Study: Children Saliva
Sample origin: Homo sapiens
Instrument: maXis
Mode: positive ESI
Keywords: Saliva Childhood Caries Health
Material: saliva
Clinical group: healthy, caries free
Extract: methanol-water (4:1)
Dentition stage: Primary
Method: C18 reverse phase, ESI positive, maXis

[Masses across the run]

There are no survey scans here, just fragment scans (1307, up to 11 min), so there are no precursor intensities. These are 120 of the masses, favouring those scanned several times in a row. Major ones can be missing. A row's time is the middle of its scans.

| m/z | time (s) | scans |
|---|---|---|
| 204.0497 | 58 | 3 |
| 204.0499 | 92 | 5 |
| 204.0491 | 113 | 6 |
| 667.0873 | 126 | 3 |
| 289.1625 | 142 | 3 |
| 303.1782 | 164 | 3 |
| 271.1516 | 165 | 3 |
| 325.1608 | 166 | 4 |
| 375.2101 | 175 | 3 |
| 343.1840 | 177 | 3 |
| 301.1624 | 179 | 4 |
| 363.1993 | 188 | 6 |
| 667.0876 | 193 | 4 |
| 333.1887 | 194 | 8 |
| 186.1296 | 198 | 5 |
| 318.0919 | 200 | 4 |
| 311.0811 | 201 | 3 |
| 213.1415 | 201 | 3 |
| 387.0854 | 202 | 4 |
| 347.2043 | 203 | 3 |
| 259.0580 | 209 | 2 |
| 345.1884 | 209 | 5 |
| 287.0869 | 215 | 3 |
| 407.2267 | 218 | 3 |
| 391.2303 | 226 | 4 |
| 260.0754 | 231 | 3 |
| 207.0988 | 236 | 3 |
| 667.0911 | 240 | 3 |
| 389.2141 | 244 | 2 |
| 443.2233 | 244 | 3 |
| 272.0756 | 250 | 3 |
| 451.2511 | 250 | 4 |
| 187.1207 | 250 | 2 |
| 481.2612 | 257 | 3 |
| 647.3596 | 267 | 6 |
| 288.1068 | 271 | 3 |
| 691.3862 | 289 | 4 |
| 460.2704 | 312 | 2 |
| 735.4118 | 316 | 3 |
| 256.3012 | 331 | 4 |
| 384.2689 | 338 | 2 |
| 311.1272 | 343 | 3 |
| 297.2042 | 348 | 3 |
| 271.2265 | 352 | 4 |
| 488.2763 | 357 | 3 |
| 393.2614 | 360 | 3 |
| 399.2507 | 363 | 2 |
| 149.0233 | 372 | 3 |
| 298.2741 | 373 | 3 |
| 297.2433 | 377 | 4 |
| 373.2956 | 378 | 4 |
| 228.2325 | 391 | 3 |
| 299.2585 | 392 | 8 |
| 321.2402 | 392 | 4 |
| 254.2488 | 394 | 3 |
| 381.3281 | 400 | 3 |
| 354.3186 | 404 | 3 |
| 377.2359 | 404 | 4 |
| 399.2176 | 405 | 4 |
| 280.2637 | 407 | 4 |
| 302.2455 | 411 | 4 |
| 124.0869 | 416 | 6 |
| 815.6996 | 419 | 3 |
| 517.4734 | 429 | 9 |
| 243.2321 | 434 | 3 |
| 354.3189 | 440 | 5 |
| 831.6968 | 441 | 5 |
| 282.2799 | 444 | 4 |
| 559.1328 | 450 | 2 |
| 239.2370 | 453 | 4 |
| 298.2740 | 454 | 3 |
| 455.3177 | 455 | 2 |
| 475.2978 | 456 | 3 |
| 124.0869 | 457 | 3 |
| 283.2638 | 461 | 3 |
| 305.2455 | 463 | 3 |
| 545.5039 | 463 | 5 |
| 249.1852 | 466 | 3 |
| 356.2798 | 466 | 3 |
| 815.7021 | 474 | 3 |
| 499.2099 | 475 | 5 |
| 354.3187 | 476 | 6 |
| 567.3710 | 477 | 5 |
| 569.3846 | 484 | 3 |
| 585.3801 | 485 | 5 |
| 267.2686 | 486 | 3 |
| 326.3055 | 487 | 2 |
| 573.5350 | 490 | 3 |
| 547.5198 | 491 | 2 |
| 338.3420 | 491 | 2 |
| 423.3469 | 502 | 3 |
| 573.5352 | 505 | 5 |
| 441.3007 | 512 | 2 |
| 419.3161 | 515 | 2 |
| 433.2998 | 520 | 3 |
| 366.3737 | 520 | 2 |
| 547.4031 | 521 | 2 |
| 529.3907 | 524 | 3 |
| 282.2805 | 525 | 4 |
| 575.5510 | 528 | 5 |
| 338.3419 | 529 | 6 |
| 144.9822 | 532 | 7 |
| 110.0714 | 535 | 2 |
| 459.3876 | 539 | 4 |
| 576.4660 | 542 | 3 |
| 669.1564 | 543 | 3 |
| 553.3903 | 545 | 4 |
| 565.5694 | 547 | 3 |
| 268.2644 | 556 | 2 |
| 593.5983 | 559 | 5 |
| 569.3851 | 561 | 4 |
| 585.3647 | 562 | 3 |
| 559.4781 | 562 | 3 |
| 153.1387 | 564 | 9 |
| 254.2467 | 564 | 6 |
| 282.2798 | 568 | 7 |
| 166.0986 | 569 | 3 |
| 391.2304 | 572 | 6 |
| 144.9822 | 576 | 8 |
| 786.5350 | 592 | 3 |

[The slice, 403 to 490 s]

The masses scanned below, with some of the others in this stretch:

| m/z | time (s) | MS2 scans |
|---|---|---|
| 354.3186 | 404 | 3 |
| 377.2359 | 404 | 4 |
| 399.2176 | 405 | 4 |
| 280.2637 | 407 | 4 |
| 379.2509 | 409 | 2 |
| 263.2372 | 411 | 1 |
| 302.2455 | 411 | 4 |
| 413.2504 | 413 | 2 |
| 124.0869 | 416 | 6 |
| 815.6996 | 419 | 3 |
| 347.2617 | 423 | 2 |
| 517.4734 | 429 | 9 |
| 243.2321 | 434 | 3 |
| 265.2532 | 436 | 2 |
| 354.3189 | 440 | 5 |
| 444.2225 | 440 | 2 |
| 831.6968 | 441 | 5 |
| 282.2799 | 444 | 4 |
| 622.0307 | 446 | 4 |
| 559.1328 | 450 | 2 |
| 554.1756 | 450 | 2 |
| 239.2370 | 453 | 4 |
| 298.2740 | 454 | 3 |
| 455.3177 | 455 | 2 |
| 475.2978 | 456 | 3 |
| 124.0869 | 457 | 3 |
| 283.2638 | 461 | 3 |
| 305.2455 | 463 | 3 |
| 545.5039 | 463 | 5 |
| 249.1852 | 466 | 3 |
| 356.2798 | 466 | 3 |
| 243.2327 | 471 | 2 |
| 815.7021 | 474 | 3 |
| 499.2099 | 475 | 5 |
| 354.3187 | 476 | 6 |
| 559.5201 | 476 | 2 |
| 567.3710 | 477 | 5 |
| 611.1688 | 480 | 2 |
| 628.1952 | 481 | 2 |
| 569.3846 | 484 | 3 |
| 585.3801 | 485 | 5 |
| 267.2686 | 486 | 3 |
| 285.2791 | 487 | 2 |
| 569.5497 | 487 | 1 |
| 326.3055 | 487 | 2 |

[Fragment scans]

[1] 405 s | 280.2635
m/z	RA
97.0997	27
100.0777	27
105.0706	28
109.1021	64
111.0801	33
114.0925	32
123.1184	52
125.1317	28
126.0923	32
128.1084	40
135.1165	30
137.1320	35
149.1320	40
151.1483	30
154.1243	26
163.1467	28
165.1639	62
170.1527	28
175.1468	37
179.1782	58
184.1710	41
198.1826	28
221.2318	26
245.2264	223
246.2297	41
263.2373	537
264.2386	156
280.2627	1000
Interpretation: Composition C18H34NO+; not identified further.
Fragment ions: 280.2627: C18H34NO+ precursor | 263.2373: C18H31O+ | 245.2264: C18H29+ | 179.1782: C13H23+ | 170.1527: C10H20NO+ | 165.1639: C12H21+ | 151.1483: C11H19+ | 149.1320: C11H17+ | 137.1320: C10H17+ | 135.1165: C10H15+ | 126.0923: C7H12NO+ | 125.1317: C9H17+ | 111.0801: C7H11O+ | 109.1021: C8H13+ | 105.0706: C8H9+

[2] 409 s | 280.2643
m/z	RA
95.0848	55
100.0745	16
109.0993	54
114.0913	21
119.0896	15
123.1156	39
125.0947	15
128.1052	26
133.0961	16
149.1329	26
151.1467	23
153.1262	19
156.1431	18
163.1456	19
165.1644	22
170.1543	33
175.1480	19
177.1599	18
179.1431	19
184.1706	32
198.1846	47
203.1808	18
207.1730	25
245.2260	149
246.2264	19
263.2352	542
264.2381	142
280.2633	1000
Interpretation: Composition C18H34NO+; not identified further.
Fragment ions: 280.2633: C18H34NO+ precursor | 263.2352: C18H31O+ | 245.2260: C18H29+ | 207.1730: C14H23O+ | 198.1846: C12H24NO+ | 184.1706: C11H22NO+ | 170.1543: C10H20NO+ | 165.1644: C12H21+ | 149.1329: C11H17+ | 123.1156: C9H15+ | 95.0848: C7H11+

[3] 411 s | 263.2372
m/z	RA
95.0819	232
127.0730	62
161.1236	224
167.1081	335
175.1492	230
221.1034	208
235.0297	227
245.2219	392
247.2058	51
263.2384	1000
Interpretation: Tentative composition C18H31O+. A better scan would help confirm this.

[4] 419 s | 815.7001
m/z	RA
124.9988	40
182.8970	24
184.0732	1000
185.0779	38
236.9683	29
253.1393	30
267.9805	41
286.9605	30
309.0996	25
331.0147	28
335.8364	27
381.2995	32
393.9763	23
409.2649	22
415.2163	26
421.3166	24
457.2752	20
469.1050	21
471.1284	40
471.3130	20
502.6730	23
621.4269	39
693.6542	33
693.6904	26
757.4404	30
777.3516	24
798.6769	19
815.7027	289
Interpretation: Fragments are those of a sphingomyelin. Mass fits SM 42:1;O2, C47H95N2O6P, as [M+H]+.
Fragment ions: 815.7027: C47H96N2O6P+ precursor | 184.0732: C5H15NO4P+

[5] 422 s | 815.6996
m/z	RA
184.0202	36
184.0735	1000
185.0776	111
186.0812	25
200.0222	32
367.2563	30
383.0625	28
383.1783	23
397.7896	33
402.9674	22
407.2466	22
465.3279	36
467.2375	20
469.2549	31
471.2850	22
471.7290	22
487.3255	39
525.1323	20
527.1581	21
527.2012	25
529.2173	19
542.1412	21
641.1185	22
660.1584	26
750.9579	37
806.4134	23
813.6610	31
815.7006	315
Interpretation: [M+H]+ of SM 42:1;O2, C47H95N2O6P (rule-based lipid annotation). Sum composition; the individual chains are not resolved.
Fragment ions: 815.7006: C47H96N2O6P+ precursor | 184.0735: C5H15NO4P+

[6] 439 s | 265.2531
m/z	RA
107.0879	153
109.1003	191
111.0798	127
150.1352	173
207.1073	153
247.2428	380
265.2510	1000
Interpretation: Composition C18H33O+; not identified further. Possibly formed in the source.
Fragment ions: 265.2510: C18H33O+ precursor | 247.2428: C18H31+ | 111.0798: C7H11O+ | 109.1003: C8H13+

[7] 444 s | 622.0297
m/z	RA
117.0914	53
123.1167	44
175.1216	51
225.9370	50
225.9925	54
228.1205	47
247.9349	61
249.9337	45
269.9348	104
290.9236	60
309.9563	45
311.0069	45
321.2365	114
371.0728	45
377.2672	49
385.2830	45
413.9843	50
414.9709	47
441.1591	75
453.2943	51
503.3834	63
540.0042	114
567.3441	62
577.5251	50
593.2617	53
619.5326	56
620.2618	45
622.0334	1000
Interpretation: Small ions: 123.1167 C9H15+, 117.0914 C6H13O2+.

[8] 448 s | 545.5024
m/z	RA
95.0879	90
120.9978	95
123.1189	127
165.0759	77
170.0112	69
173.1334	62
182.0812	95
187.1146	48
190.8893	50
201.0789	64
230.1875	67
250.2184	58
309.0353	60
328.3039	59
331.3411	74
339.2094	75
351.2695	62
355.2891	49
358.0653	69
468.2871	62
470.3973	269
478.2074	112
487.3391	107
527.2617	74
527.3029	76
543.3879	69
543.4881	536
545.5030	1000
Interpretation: Small ions: 173.1334 C13H17+.

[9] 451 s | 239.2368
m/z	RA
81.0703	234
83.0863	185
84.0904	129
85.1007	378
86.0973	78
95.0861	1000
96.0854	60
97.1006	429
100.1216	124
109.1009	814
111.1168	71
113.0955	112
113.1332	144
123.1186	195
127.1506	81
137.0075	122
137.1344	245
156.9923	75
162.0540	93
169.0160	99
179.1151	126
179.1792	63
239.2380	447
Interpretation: Composition C16H31O+; not identified further. Class: Fatty Acyls. Possibly formed in the source.
Fragment ions: 239.2380: C16H31O+ precursor | 179.1792: C13H23+ | 113.1332: C8H17+ | 113.0955: C7H13O+ | 111.1168: C8H15+ | 109.1009: C8H13+ | 97.1006: C7H13+ | 95.0861: C7H11+ | 85.1007: C6H13+ | 83.0863: C6H11+ | 81.0703: C6H9+

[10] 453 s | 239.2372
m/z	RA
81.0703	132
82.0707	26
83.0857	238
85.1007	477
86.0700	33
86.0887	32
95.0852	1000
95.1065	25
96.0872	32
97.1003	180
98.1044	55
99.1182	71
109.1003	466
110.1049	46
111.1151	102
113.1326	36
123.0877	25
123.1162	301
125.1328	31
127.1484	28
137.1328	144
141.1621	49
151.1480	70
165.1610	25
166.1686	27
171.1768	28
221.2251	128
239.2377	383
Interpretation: Composition C16H31O+; not identified further. Possibly formed in the source.
Fragment ions: 239.2377: C16H31O+ precursor | 221.2251: C16H29+ | 151.1480: C11H19+ | 137.1328: C10H17+ | 123.1162: C9H15+ | 109.1003: C8H13+ | 97.1003: C7H13+ | 95.0852: C7H11+ | 85.1007: C6H13+ | 83.0857: C6H11+ | 81.0703: C6H9+

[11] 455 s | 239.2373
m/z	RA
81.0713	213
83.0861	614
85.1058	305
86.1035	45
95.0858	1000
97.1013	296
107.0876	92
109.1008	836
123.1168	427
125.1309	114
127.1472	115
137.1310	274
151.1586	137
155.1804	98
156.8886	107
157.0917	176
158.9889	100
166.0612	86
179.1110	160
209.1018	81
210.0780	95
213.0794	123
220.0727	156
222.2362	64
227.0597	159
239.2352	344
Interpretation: Composition C16H31O+; not identified further. Possibly formed in the source.
Fragment ions: 239.2352: C16H31O+ precursor | 155.1804: C11H23+ | 127.1472: C9H19+ | 123.1168: C9H15+ | 109.1008: C8H13+ | 97.1013: C7H13+ | 95.0858: C7H11+ | 83.0861: C6H11+

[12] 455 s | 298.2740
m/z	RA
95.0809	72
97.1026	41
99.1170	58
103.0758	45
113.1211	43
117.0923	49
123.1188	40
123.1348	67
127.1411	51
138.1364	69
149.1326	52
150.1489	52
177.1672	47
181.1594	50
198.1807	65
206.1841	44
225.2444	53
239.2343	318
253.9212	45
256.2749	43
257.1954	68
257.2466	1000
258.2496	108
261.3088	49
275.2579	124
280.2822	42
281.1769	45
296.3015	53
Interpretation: Composition C18H36NO2+; not identified further.
Fragment ions: 257.2466: C16H33O2+ | 181.1594: C12H21O+ | 149.1326: C11H17+ | 103.0758: C5H11O2+ | 99.1170: C7H15+

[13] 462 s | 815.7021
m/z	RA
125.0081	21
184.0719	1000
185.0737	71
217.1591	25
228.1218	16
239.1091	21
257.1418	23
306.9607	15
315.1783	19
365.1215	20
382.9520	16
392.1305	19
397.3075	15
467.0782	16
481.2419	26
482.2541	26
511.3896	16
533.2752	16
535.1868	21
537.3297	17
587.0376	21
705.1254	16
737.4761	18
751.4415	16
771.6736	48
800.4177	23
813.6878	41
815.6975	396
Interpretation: Lipid: SM 42:1;O2 (C47H95N2O6P, [M+H]+). Only the total of carbons and double bonds is known.
Fragment ions: 815.6975: C47H96N2O6P+ precursor | 771.6736: C45H92N2O5P+ | 184.0719: C5H15NO4P+

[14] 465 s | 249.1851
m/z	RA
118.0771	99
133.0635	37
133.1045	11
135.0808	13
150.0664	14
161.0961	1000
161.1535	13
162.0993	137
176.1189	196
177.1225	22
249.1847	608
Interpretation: Composition C16H25O2+; not identified further. Possibly formed in the source.
Fragment ions: 249.1847: C16H25O2+ precursor | 176.1189: C12H16O+• | 161.0961: C11H13O+

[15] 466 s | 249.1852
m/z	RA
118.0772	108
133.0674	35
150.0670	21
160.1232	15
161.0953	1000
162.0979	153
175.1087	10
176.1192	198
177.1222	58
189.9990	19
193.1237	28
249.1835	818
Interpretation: Composition C16H25O2+; not identified further. Possibly formed in the source.
Fragment ions: 249.1835: C16H25O2+ precursor | 176.1192: C12H16O+• | 161.0953: C11H13O+ | 118.0772: C9H10+•

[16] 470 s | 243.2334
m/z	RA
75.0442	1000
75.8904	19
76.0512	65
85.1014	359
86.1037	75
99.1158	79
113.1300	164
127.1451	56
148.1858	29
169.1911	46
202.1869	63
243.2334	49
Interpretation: Composition C15H31O2+; not identified further.
Fragment ions: 243.2334: C15H31O2+ precursor | 99.1158: C7H15+ | 85.1014: C6H13+ | 75.0442: C3H7O2+
Structure candidates for C15H30O2 [M+H]+, most likely first: Dodecyl propionate, CCCCCCCCCCCCOC(=O)CC, p=29% | none of these, p=71%

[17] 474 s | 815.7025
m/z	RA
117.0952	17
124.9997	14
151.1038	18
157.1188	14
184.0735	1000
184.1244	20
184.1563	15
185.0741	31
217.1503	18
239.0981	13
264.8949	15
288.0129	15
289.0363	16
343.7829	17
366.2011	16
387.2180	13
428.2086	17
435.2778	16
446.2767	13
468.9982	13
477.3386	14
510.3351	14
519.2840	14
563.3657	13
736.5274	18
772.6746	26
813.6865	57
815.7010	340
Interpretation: Lipid: SM 42:1;O2 (C47H95N2O6P, [M+H]+).
Fragment ions: 815.7010: C47H96N2O6P+ precursor | 184.0735: C5H15NO4P+

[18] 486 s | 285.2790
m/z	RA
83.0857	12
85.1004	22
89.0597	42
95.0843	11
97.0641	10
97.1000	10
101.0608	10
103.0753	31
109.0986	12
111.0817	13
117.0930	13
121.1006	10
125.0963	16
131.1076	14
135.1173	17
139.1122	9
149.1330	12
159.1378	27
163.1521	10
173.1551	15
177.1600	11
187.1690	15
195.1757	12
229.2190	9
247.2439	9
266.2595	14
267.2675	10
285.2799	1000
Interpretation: Composition C18H37O2+; not identified further. Class: Fatty Acyls.
Fragment ions: 285.2799: C18H37O2+ precursor | 267.2675: C18H35O+ | 187.1690: C11H23O2+ | 159.1378: C9H19O2+ | 149.1330: C11H17+ | 139.1122: C9H15O+ | 135.1173: C10H15+ | 131.1076: C7H15O2+ | 125.0963: C8H13O+ | 121.1006: C9H13+ | 103.0753: C5H11O2+ | 97.1000: C7H13+ | 97.0641: C6H9O+ | 85.1004: C6H13+ | 83.0857: C6H11+

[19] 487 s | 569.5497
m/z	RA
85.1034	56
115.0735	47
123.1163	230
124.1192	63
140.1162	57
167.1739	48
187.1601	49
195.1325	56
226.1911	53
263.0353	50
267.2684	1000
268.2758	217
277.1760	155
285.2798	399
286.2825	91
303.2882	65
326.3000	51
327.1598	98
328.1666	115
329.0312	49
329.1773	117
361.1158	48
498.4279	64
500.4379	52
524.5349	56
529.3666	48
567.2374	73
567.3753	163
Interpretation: Composition C36H73O4+; not identified further.
Fragment ions: 303.2882: C18H39O3+ | 285.2798: C18H37O2+ | 267.2684: C18H35O+ | 123.1163: C9H15+

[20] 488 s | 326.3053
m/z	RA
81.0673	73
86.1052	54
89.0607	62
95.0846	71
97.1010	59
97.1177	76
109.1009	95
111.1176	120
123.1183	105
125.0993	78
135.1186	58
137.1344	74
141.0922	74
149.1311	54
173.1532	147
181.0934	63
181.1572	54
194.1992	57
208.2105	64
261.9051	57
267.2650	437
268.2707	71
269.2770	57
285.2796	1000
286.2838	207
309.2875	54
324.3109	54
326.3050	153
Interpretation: Composition C20H40NO2+; not identified further.
Fragment ions: 326.3050: C20H40NO2+ precursor | 285.2796: C18H37O2+ | 173.1532: C10H21O2+ | 111.1176: C8H15+ | 109.1009: C8H13+ | 97.1010: C7H13+ | 95.0846: C7H11+
Structure candidates for C20H36O2 [M+NH4]+, most likely first: Sclareol, C=CC(C)(O)CCC1C(C)(O)CCC2C(C)(C)CCCC21C, p=24% | none of these, p=76%

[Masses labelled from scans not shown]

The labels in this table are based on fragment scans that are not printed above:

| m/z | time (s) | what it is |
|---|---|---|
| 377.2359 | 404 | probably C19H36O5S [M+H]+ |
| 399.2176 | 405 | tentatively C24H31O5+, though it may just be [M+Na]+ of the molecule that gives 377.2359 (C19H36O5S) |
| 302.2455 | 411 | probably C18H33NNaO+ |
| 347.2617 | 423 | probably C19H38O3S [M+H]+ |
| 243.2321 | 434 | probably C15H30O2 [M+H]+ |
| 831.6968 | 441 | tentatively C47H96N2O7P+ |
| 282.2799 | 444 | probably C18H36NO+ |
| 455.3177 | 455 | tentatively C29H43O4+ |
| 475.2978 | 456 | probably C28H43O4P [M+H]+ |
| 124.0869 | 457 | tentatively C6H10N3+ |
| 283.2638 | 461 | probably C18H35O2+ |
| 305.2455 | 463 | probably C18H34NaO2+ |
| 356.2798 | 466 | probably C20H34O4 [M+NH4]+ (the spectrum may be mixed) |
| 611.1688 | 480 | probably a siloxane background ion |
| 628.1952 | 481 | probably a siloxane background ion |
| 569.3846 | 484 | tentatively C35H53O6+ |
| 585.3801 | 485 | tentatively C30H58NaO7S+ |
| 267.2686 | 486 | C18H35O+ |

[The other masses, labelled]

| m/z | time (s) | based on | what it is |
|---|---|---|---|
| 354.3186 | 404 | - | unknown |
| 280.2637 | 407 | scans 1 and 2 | C18H34NO+ |
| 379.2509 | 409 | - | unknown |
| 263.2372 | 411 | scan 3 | tentatively C18H31O+ |
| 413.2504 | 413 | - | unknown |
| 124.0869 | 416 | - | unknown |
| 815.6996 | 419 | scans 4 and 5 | SM 42:1;O2, C47H95N2O6P [M+H]+ |
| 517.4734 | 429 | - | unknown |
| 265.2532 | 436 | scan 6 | C18H33O+ |
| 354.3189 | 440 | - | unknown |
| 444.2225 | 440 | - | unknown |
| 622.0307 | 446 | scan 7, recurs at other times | unknown (perhaps background, or a peak's tail) |
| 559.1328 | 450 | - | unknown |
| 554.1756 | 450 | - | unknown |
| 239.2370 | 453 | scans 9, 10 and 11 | C16H31O+ |
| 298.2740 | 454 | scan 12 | C18H36NO2+ |
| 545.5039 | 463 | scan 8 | unknown |
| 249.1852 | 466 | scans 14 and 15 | C16H25O2+ |
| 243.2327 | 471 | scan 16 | C15H31O2+ |
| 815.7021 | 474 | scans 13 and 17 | SM 42:1;O2, C47H95N2O6P [M+H]+ |
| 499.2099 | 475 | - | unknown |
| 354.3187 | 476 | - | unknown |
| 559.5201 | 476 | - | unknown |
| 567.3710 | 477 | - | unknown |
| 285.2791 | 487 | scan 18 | C18H37O2+ |
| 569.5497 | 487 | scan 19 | C36H73O4+ |
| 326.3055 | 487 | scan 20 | C20H40NO2+ |